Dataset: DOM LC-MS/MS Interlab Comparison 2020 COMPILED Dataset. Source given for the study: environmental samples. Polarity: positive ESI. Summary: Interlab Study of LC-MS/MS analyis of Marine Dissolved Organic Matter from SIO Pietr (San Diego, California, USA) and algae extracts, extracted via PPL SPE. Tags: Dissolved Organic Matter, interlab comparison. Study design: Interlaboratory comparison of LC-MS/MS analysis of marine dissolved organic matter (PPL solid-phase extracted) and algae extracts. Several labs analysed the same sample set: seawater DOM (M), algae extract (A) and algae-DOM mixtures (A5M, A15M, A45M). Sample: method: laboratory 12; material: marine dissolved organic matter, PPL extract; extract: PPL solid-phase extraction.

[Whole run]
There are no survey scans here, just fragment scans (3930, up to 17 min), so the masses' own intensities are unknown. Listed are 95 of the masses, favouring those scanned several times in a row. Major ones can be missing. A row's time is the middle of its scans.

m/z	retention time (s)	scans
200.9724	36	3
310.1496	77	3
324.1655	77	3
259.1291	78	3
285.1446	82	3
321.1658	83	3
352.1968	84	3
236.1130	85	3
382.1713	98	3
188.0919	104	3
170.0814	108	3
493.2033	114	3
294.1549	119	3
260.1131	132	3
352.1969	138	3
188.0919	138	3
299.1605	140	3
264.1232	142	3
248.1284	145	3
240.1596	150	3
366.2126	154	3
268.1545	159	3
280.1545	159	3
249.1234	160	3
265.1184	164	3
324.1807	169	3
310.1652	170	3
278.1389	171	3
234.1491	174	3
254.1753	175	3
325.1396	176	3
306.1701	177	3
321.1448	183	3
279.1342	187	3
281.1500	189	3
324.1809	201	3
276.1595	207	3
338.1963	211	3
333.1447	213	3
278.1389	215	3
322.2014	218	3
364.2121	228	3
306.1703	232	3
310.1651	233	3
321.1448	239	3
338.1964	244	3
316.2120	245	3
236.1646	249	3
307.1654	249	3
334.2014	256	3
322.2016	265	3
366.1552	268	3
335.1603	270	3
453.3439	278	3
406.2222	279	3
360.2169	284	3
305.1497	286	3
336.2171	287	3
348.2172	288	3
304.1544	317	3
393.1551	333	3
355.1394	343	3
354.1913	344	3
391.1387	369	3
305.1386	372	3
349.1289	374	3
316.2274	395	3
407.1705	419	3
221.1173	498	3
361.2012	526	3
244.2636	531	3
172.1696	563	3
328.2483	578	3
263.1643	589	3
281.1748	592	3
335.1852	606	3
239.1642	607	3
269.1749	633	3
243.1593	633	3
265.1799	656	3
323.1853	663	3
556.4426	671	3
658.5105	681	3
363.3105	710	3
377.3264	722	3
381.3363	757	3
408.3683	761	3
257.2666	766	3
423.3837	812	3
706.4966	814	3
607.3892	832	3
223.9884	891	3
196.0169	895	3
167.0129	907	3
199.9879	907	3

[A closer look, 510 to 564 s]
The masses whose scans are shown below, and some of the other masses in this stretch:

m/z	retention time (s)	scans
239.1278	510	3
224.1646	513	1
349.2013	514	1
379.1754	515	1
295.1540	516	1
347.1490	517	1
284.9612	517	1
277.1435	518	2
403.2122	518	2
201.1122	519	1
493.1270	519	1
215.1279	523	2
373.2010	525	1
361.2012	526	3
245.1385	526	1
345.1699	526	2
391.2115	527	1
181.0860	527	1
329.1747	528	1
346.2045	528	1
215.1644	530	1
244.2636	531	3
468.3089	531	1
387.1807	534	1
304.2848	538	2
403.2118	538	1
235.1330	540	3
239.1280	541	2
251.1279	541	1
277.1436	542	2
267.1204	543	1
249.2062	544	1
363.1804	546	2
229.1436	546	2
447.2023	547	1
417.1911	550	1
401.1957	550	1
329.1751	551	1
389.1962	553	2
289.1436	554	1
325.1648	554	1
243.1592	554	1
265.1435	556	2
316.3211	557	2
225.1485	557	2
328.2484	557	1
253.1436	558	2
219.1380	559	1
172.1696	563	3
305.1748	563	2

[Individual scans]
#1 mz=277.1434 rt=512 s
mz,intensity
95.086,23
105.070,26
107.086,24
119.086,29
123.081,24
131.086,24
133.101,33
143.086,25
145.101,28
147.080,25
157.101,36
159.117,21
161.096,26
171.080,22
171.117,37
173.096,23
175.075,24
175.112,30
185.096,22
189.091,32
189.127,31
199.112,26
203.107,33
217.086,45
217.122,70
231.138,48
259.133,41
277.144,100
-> Composition C16H21O4+; not identified further. (p = 1.00).
Fragment ions: 277.144: C16H21O4+ (precursor) | 259.133: C16H19O3+ (H2O lost) | 231.138: C15H19O2+ (CH2O2 lost) | 217.086: C13H13O3+ (C3H8O lost) | 203.107: C13H15O2+ (C3H6O2 lost) | 199.112: C14H15O+ (C2H6O3 lost) | 189.127: C13H17O+ (C3H4O3 lost) | 189.091: C12H13O2+ (C4H8O2 lost) | 185.096: C13H13O+ (C3H8O3 lost) | 175.112: C12H15O+ (C4H6O3 lost) | 175.075: C11H11O2+ (C5H10O2 lost) | 173.096: C12H13O+ (C4H8O3 lost) | 171.117: C13H15+ (C3H6O4 lost) | 171.080: C12H11O+ (C4H10O3 lost) | 161.096: C11H13O+ (C5H8O3 lost) | 159.117: C12H15+ (C4H6O4 lost) | 157.101: C12H13+ (C4H8O4 lost) | 147.080: C10H11O+ (C6H10O3 lost) | 145.101: C11H13+ (C5H8O4 lost) | 143.086: C11H11+ (C5H10O4 lost) | 131.086: C10H11+ (C6H10O4 lost) | 119.086: C9H11+ (C7H10O4 lost) | 107.086: C8H11+ (C8H10O4 lost) | 105.070: C8H9+ (C8H12O4 lost) | 95.086: C7H11+ (C9H10O4 lost)

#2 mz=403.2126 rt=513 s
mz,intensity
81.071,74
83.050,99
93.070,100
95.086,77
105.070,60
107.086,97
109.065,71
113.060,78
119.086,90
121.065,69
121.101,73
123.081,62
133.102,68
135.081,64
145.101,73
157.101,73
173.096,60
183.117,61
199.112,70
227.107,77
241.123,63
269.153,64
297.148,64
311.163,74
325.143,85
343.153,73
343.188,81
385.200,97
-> Ion C23H31O6+, likely [M+H]+ of C23H30O6; structure open. (p = 0.84).
Fragment ions: 241.123: C16H17O2+ (C7H14O4 lost) | 227.107: C15H15O2+ (C8H16O4 lost) | 199.112: C14H15O+ | 183.117: C14H15+ | 173.096: C12H13O+ | 157.101: C12H13+ | 145.101: C11H13+ | 135.081: C9H11O+ | 121.065: C8H9O+ | 119.086: C9H11+ | 113.060: C6H9O2+ | 109.065: C7H9O+ | 107.086: C8H11+ | 105.070: C8H9+ | 95.086: C7H11+ | 93.070: C7H9+ | 83.050: C5H7O+ | 81.071: C6H9+
Chance of each structure for C23H30O6 [M+H]+: Cortisone acetate, CC(=O)OCC(=O)C1(O)CCC2C3CCC4=CC(=O)CCC4(C)C3C(=O)CC21C, p=12% | none of these, p=88%

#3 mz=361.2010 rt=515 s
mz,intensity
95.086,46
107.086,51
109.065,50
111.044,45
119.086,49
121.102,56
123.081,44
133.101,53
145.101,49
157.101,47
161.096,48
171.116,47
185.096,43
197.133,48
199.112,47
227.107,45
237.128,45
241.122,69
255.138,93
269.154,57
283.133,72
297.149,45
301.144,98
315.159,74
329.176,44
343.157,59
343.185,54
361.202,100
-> Composition C21H29O5+; not identified further. (p = 1.00).
Fragment ions: 361.202: C21H29O5+ (precursor) | 329.176: C20H25O4+ (CH4O lost) | 301.144: C18H21O4+ (C3H8O lost) | 297.149: C19H21O3+ | 283.133: C18H19O3+ | 269.154: C18H21O2+ (C3H8O3 lost) | 255.138: C17H19O2+ (C4H10O3 lost) | 227.107: C15H15O2+ (C6H14O3 lost) | 199.112: C14H15O+ (C7H14O4 lost) | 197.133: C15H17+ (C6H12O5 lost) | 185.096: C13H13O+ (C8H16O4 lost) | 171.116: C13H15+ (C8H14O5 lost) | 161.096: C11H13O+ | 157.101: C12H13+ | 145.101: C11H13+ | 119.086: C9H11+ | 111.044: C6H7O2+ | 109.065: C7H9O+ | 107.086: C8H11+ | 95.086: C7H11+

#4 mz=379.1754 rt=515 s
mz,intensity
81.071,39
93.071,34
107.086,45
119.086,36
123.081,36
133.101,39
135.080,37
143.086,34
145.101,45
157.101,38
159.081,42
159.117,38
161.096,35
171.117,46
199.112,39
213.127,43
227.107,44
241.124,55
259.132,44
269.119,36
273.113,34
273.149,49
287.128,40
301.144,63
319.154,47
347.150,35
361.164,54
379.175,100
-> Ion C20H27O7+, likely [M+H]+ of C20H26O7; structure open. (p = 0.88).
Fragment ions: 379.175: C20H27O7+ (precursor) | 347.150: C19H23O6+ (CH4O lost) | 319.154: C18H23O5+ (C2H4O2 lost) | 301.144: C18H21O4+ (C2H6O3 lost) | 287.128: C17H19O4+ (C3H8O3 lost) | 273.149: C17H21O3+ (C3H6O4 lost) | 273.113: C16H17O4+ (C4H10O3 lost) | 269.119: C17H17O3+ | 241.124: C16H17O2+ (C4H10O5 lost) | 227.107: C15H15O2+ (C5H12O5 lost) | 213.127: C15H17O+ (C5H10O6 lost) | 199.112: C14H15O+ (C6H12O6 lost) | 171.117: C13H15+ | 161.096: C11H13O+ | 159.117: C12H15+ | 159.081: C11H11O+ | 145.101: C11H13+ | 143.086: C11H11+ | 135.080: C9H11O+ | 119.086: C9H11+ | 107.086: C8H11+ | 93.071: C7H9+ | 81.071: C6H9+

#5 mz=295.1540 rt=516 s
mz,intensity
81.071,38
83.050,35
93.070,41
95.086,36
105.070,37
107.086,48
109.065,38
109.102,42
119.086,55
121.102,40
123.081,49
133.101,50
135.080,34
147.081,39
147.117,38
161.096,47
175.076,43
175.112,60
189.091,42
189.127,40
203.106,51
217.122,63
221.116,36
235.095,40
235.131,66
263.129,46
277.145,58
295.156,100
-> Ion C16H23O5+, likely [M+H]+ of C16H22O5; structure open. (p = 0.87).
Fragment ions: 295.156: C16H23O5+ (precursor) | 277.145: C16H21O4+ (H2O lost) | 263.129: C15H19O4+ (CH4O lost) | 217.122: C14H17O2+ (C2H6O3 lost) | 189.127: C13H17O+ (C3H6O4 lost) | 189.091: C12H13O2+ (C4H10O3 lost) | 175.112: C12H15O+ (C4H8O4 lost) | 175.076: C11H11O2+ (C5H12O3 lost) | 161.096: C11H13O+ (C5H10O4 lost) | 147.117: C11H15+ (C5H8O5 lost) | 147.081: C10H11O+ (C6H12O4 lost) | 135.080: C9H11O+ (C7H12O4 lost) | 119.086: C9H11+ (C7H12O5 lost) | 109.102: C8H13+ (C8H10O5 lost) | 109.065: C7H9O+ (C9H14O4 lost) | 107.086: C8H11+ (C8H12O5 lost) | 105.070: C8H9+ (C8H14O5 lost) | 95.086: C7H11+ | 93.070: C7H9+ | 83.050: C5H7O+ | 81.071: C6H9+

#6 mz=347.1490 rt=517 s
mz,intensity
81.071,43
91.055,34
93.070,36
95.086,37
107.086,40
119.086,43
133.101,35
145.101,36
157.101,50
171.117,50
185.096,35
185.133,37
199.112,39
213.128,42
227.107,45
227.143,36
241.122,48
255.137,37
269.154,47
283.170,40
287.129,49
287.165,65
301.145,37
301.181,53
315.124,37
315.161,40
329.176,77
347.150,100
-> Composition C19H23O6+; not identified further. (p = 0.99).
Fragment ions: 347.150: C19H23O6+ (precursor) | 315.124: C18H19O5+ (CH4O lost) | 301.145: C18H21O4+ (CH2O2 lost) | 287.129: C17H19O4+ (C2H4O2 lost) | 269.154: C18H21O2+ (CH2O4 lost) | 241.122: C16H17O2+ (C3H6O4 lost) | 227.143: C16H19O+ (C3H4O5 lost) | 227.107: C15H15O2+ (C4H8O4 lost) | 213.128: C15H17O+ (C4H6O5 lost) | 199.112: C14H15O+ (C5H8O5 lost) | 185.133: C14H17+ (C5H6O6 lost) | 185.096: C13H13O+ (C6H10O5 lost) | 171.117: C13H15+ (C6H8O6 lost) | 157.101: C12H13+ (C7H10O6 lost) | 145.101: C11H13+ | 119.086: C9H11+ | 107.086: C8H11+ | 95.086: C7H11+ | 93.070: C7H9+ | 91.055: C7H7+ | 81.071: C6H9+

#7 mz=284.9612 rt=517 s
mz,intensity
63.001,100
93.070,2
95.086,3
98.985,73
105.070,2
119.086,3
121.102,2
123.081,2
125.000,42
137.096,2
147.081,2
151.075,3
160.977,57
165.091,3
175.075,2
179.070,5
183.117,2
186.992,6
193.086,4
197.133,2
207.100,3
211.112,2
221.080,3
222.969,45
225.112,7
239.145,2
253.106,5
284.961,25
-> Ion C6H13Cl3O4P+, likely [M+H]+ of C6H12Cl3O4P; structure open. (p = 0.98).
Chance of each structure for C6H12Cl3O4P [M+H]+: Tris(2-chloroethyl) phosphate, O=P(OCCCl)(OCCCl)OCCCl, p=36% | none of these, p=64%

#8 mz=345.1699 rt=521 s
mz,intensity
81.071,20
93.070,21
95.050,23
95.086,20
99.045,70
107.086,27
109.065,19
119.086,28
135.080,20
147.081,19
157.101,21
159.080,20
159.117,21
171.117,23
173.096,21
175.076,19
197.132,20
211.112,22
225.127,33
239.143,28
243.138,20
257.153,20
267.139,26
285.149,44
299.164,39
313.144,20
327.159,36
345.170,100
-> Composition C20H25O5+; not identified further. (p = 1.00).
Fragment ions: 345.170: C20H25O5+ (precursor) | 313.144: C19H21O4+ (CH4O lost) | 299.164: C19H23O3+ (CH2O2 lost) | 285.149: C18H21O3+ (C2H4O2 lost) | 267.139: C18H19O2+ (C2H6O3 lost) | 225.127: C16H17O+ (C4H8O4 lost) | 211.112: C15H15O+ (C5H10O4 lost) | 197.132: C15H17+ (C5H8O5 lost) | 175.076: C11H11O2+ (C9H14O3 lost) | 173.096: C12H13O+ (C8H12O4 lost) | 171.117: C13H15+ (C7H10O5 lost) | 159.117: C12H15+ (C8H10O5 lost) | 159.080: C11H11O+ (C9H14O4 lost) | 157.101: C12H13+ (C8H12O5 lost) | 147.081: C10H11O+ (C10H14O4 lost) | 135.080: C9H11O+ | 119.086: C9H11+ | 109.065: C7H9O+ | 107.086: C8H11+ | 99.045: C5H7O2+ | 95.086: C7H11+ | 95.050: C6H7O+ | 93.070: C7H9+ | 81.071: C6H9+

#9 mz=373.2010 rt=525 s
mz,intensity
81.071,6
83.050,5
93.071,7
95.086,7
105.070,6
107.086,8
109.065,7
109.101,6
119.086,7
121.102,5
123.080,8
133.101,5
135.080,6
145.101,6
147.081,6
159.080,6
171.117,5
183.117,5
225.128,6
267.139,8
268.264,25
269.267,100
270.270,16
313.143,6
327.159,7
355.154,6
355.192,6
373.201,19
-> Best ion formula, uncertain: C22H29O5+. Some main peaks are unassigned, so the spectrum may be mixed.

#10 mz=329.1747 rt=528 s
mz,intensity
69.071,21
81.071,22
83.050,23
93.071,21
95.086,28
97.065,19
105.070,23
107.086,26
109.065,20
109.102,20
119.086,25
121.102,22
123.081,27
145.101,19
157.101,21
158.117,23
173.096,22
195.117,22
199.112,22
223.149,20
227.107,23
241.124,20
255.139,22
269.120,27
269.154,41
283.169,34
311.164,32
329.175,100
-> Composition C20H25O4+; not identified further. (p = 0.99).
Fragment ions: 329.175: C20H25O4+ (precursor) | 283.169: C19H23O2+ (CH2O2 lost) | 269.154: C18H21O2+ (C2H4O2 lost) | 255.139: C17H19O2+ (C3H6O2 lost) | 241.124: C16H17O2+ (C4H8O2 lost) | 227.107: C15H15O2+ (C5H10O2 lost) | 223.149: C17H19+ (C3H6O4 lost) | 199.112: C14H15O+ (C6H10O3 lost) | 195.117: C15H15+ (C5H10O4 lost) | 173.096: C12H13O+ (C8H12O3 lost) | 157.101: C12H13+ (C8H12O4 lost) | 145.101: C11H13+ (C9H12O4 lost) | 119.086: C9H11+ | 109.102: C8H13+ | 109.065: C7H9O+ | 107.086: C8H11+ | 105.070: C8H9+ | 97.065: C6H9O+ | 95.086: C7H11+ | 93.071: C7H9+ | 83.050: C5H7O+ | 81.071: C6H9+ | 69.071: C5H9+

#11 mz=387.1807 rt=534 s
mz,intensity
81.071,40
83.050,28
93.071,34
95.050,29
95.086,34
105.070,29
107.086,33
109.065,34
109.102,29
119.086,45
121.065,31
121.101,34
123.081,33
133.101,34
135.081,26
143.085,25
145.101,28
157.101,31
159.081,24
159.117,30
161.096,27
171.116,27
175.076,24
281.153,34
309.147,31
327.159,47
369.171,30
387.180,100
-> Composition C22H27O6+; not identified further. (p = 0.99).
Fragment ions: 387.180: C22H27O6+ (precursor) | 369.171: C22H25O5+ (H2O lost) | 175.076: C11H11O2+ | 161.096: C11H13O+ | 159.117: C12H15+ | 159.081: C11H11O+ | 157.101: C12H13+ | 145.101: C11H13+ | 143.085: C11H11+ | 135.081: C9H11O+ | 121.065: C8H9O+ | 119.086: C9H11+ | 109.102: C8H13+ | 109.065: C7H9O+ | 107.086: C8H11+ | 105.070: C8H9+ | 95.086: C7H11+ | 95.050: C6H7O+ | 93.071: C7H9+ | 83.050: C5H7O+ | 81.071: C6H9+

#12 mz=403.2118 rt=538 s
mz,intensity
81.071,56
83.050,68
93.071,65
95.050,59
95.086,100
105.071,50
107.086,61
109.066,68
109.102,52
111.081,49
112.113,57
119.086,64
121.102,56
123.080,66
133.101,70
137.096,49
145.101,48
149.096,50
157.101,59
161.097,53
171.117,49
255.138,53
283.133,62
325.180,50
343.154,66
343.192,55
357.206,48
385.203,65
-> Composition C23H31O6+; not identified further. (p = 1.00).
Fragment ions: 385.203: C23H29O5+ (H2O lost) | 357.206: C22H29O4+ (CH2O2 lost) | 343.192: C21H27O4+ (C2H4O2 lost) | 343.154: C20H23O5+ (C3H8O lost) | 325.180: C21H25O3+ (C2H6O3 lost) | 283.133: C18H19O3+ (C5H12O3 lost) | 171.117: C13H15+ | 161.097: C11H13O+ | 157.101: C12H13+ | 149.096: C10H13O+ | 145.101: C11H13+ | 137.096: C9H13O+ | 119.086: C9H11+ | 111.081: C7H11O+ | 109.102: C8H13+ | 109.066: C7H9O+ | 107.086: C8H11+ | 105.071: C8H9+ | 95.086: C7H11+ | 95.050: C6H7O+ | 93.071: C7H9+ | 83.050: C5H7O+ | 81.071: C6H9+

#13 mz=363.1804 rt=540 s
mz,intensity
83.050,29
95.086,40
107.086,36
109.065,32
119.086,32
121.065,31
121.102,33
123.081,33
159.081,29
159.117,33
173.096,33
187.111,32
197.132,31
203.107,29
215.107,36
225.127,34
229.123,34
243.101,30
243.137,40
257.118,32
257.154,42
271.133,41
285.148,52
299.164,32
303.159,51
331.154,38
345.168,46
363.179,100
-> Ion C20H27O6+, likely [M+H]+ of C20H26O6; structure open. (p = 0.83).
Fragment ions: 363.179: C20H27O6+ (precursor) | 331.154: C19H23O5+ (CH4O lost) | 303.159: C18H23O4+ (C2H4O2 lost) | 299.164: C19H23O3+ (CH2O2 + H2O lost) | 285.148: C18H21O3+ (C2H6O3 lost) | 271.133: C17H19O3+ (C3H8O3 lost) | 257.154: C17H21O2+ (C3H6O4 lost) | 257.118: C16H17O3+ (C4H10O3 lost) | 229.123: C15H17O2+ (C5H10O4 lost) | 215.107: C14H15O2+ (C6H12O4 lost) | 203.107: C13H15O2+ (C7H12O4 lost) | 197.132: C15H17+ (C5H10O6 lost) | 173.096: C12H13O+ (C8H14O5 lost) | 159.117: C12H15+ | 159.081: C11H11O+ | 121.065: C8H9O+ | 119.086: C9H11+ | 109.065: C7H9O+ | 107.086: C8H11+ | 95.086: C7H11+ | 83.050: C5H7O+

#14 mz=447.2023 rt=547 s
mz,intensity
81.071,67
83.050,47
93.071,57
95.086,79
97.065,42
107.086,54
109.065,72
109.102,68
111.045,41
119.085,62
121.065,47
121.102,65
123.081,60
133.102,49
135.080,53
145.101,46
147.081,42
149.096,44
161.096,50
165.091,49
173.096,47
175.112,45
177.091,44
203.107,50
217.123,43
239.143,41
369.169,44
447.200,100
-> Composition C24H31O8+; not identified further. (p = 1.00).
Fragment ions: 447.200: C24H31O8+ (precursor) | 217.123: C14H17O2+ | 203.107: C13H15O2+ | 177.091: C11H13O2+ | 175.112: C12H15O+ | 173.096: C12H13O+ | 165.091: C10H13O2+ | 161.096: C11H13O+ | 149.096: C10H13O+ | 147.081: C10H11O+ | 145.101: C11H13+ | 135.080: C9H11O+ | 121.065: C8H9O+ | 119.085: C9H11+ | 111.045: C6H7O2+ | 109.102: C8H13+ | 109.065: C7H9O+ | 107.086: C8H11+ | 97.065: C6H9O+ | 95.086: C7H11+ | 93.071: C7H9+ | 83.050: C5H7O+ | 81.071: C6H9+

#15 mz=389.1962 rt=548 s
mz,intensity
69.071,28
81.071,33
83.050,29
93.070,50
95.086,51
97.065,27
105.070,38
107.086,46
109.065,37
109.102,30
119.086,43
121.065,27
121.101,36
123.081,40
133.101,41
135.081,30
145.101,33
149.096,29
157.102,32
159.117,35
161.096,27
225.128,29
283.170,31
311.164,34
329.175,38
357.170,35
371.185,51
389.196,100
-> Likely Quassin, COC1=CC(C)C2CC3OC(=O)CC4C(C)=C(OC)C(=O)C(C2(C)C1=O)C34C (C22H28O6, [M+H]+). (p = 0.78).
Fragment ions: 389.196: C22H29O6+ (precursor) | 357.170: C21H25O5+ (CH4O lost) | 329.175: C20H25O4+ (C2H4O2 lost) | 283.170: C19H23O2+ (C3H6O4 lost) | 225.128: C16H17O+ (C6H12O5 lost) | 161.096: C11H13O+ | 159.117: C12H15+ | 157.102: C12H13+ | 149.096: C10H13O+ | 145.101: C11H13+ | 135.081: C9H11O+ | 121.065: C8H9O+ | 119.086: C9H11+ | 109.102: C8H13+ | 109.065: C7H9O+ | 107.086: C8H11+ | 105.070: C8H9+ | 97.065: C6H9O+ | 95.086: C7H11+ | 93.070: C7H9+ | 83.050: C5H7O+ | 81.071: C6H9+ | 69.071: C5H9+
Chance of each structure for C22H28O6 [M+H]+: Quassin, COC1=CC(C)C2CC3OC(=O)CC4C(C)=C(OC)C(=O)C(C2(C)C1=O)C34C, p=78% | COC1=CC(C)C2CC3OC(=O)C=C4C(C)C5OCOC5C(C43C)C2(C)C1=O, p=5% | COC1(C)C2(C(C)C)OC2C2OC23C2(C)CCC4=C(COC4=O)C2CC2OC213, p=4% | none of these, p=13%

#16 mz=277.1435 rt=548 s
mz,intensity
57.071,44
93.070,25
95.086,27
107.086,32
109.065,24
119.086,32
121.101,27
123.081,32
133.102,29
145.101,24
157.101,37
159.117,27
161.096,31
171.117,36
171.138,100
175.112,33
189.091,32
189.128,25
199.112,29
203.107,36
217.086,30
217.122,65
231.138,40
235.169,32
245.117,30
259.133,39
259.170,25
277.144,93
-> Composition C16H21O4+; not identified further. (p = 1.00).
Fragment ions: 277.144: C16H21O4+ (precursor) | 259.133: C16H19O3+ (H2O lost) | 231.138: C15H19O2+ (CH2O2 lost) | 217.122: C14H17O2+ (C2H4O2 lost) | 217.086: C13H13O3+ (C3H8O lost) | 203.107: C13H15O2+ (C3H6O2 lost) | 199.112: C14H15O+ (C2H6O3 lost) | 189.128: C13H17O+ (C3H4O3 lost) | 189.091: C12H13O2+ (C4H8O2 lost) | 175.112: C12H15O+ (C4H6O3 lost) | 171.117: C13H15+ (C3H6O4 lost) | 161.096: C11H13O+ (C5H8O3 lost) | 159.117: C12H15+ (C4H6O4 lost) | 157.101: C12H13+ (C4H8O4 lost) | 145.101: C11H13+ (C5H8O4 lost) | 119.086: C9H11+ (C7H10O4 lost) | 109.065: C7H9O+ (C9H12O3 lost) | 107.086: C8H11+ (C8H10O4 lost) | 95.086: C7H11+ (C9H10O4 lost) | 93.070: C7H9+ (C9H12O4 lost) | 57.071: C4H9+

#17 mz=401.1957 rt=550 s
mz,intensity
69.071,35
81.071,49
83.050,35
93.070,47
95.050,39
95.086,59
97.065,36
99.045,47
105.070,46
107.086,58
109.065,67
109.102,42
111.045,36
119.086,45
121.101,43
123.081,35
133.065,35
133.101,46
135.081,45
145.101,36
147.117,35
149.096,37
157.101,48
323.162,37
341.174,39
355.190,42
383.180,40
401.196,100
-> Composition C23H29O6+; not identified further. (p = 0.99).
Fragment ions: 401.196: C23H29O6+ (precursor) | 157.101: C12H13+ | 149.096: C10H13O+ | 147.117: C11H15+ | 145.101: C11H13+ | 135.081: C9H11O+ | 133.065: C9H9O+ | 119.086: C9H11+ | 111.045: C6H7O2+ | 109.102: C8H13+ | 109.065: C7H9O+ | 107.086: C8H11+ | 105.070: C8H9+ | 99.045: C5H7O2+ | 97.065: C6H9O+ | 95.086: C7H11+ | 95.050: C6H7O+ | 93.070: C7H9+ | 83.050: C5H7O+ | 81.071: C6H9+ | 69.071: C5H9+

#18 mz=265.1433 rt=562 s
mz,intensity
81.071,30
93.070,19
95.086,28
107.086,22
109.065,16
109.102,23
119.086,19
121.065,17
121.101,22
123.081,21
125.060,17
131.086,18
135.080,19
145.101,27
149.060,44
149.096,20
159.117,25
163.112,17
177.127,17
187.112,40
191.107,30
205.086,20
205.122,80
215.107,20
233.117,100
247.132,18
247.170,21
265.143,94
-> Composition C15H21O4+; not identified further. (p = 1.00).
Fragment ions: 265.143: C15H21O4+ (precursor) | 233.117: C14H17O3+ (CH4O lost) | 215.107: C14H15O2+ | 205.122: C13H17O2+ (C2H4O2 lost) | 205.086: C12H13O3+ (C3H8O lost) | 191.107: C12H15O2+ (C3H6O2 lost) | 187.112: C13H15O+ (C2H6O3 lost) | 177.127: C12H17O+ (C3H4O3 lost) | 163.112: C11H15O+ (C4H6O3 lost) | 159.117: C12H15+ (C3H6O4 lost) | 149.096: C10H13O+ (C5H8O3 lost) | 149.060: C9H9O2+ (C6H12O2 lost) | 145.101: C11H13+ (C4H8O4 lost) | 135.080: C9H11O+ (C6H10O3 lost) | 131.086: C10H11+ (C5H10O4 lost) | 125.060: C7H9O2+ (C8H12O2 lost) | 121.065: C8H9O+ (C7H12O3 lost) | 119.086: C9H11+ (C6H10O4 lost) | 109.102: C8H13+ (C7H8O4 lost) | 109.065: C7H9O+ (C8H12O3 lost) | 107.086: C8H11+ (C7H10O4 lost) | 95.086: C7H11+ (C8H10O4 lost) | 93.070: C7H9+ (C8H12O4 lost) | 81.071: C6H9+ (C9H12O4 lost)

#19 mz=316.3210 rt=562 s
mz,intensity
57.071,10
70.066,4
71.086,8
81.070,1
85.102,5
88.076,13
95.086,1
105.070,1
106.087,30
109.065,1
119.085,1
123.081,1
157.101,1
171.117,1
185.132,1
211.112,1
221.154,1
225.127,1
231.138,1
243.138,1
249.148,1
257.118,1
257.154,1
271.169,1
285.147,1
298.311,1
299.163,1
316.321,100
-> Composition C19H42NO2+; not identified further. (p = 1.00).
Fragment ions: 316.321: C19H42NO2+ (precursor) | 85.102: C6H13+ | 81.070: C6H9+ | 71.086: C5H11+ | 57.071: C4H9+

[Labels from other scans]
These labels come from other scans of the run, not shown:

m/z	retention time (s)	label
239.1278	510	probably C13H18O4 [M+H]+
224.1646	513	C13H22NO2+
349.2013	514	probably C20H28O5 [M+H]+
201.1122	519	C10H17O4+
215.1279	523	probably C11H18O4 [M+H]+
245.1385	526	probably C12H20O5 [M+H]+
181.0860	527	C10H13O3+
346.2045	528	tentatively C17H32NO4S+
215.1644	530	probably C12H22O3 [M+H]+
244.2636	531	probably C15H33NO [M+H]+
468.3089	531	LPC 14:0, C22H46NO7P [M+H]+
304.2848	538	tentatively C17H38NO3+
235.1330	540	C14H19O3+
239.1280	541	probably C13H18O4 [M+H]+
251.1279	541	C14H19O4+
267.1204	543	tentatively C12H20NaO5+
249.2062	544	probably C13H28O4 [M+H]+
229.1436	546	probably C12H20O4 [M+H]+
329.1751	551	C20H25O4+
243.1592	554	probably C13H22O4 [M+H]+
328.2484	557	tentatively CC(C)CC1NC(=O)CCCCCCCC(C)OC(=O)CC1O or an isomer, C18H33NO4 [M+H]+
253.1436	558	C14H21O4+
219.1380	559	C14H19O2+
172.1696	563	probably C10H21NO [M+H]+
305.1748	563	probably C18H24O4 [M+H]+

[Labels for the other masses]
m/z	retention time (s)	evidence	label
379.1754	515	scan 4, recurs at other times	probably C20H26O7 [M+H]+ (perhaps background, or a peak's tail)
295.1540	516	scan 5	probably C16H22O5 [M+H]+
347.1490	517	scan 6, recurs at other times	C19H23O6+ (perhaps background, or a peak's tail)
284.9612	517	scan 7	probably C6H12Cl3O4P [M+H]+
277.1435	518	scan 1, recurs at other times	C16H21O4+ (perhaps background, or a peak's tail)
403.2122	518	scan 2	probably C23H30O6 [M+H]+
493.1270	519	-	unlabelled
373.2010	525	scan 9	tentatively C22H29O5+ (the spectrum may be mixed)
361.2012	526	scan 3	C21H29O5+
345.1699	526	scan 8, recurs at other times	C20H25O5+ (perhaps background, or a peak's tail)
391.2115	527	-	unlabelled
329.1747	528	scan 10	C20H25O4+
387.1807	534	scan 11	C22H27O6+
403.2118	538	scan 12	C23H31O6+
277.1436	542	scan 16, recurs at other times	C16H21O4+ (perhaps background, or a peak's tail)
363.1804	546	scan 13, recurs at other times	probably C20H26O6 [M+H]+ (perhaps background, or a peak's tail)
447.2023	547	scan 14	C24H31O8+
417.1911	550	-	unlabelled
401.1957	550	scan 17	C23H29O6+
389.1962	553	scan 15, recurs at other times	likely Quassin, C22H28O6 [M+H]+ (perhaps background, or a peak's tail)
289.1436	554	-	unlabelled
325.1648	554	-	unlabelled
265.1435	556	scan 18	C15H21O4+
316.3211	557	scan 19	C19H42NO2+
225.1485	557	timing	probably [M+H-H2O]+ of the molecule that gives 243.1592 (C13H22O4)

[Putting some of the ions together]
- At 554 s, 2 masses probably come from one molecule, C13H22O4: 243.1592 [M+H]+ and 225.1485 [M+H-H2O]+.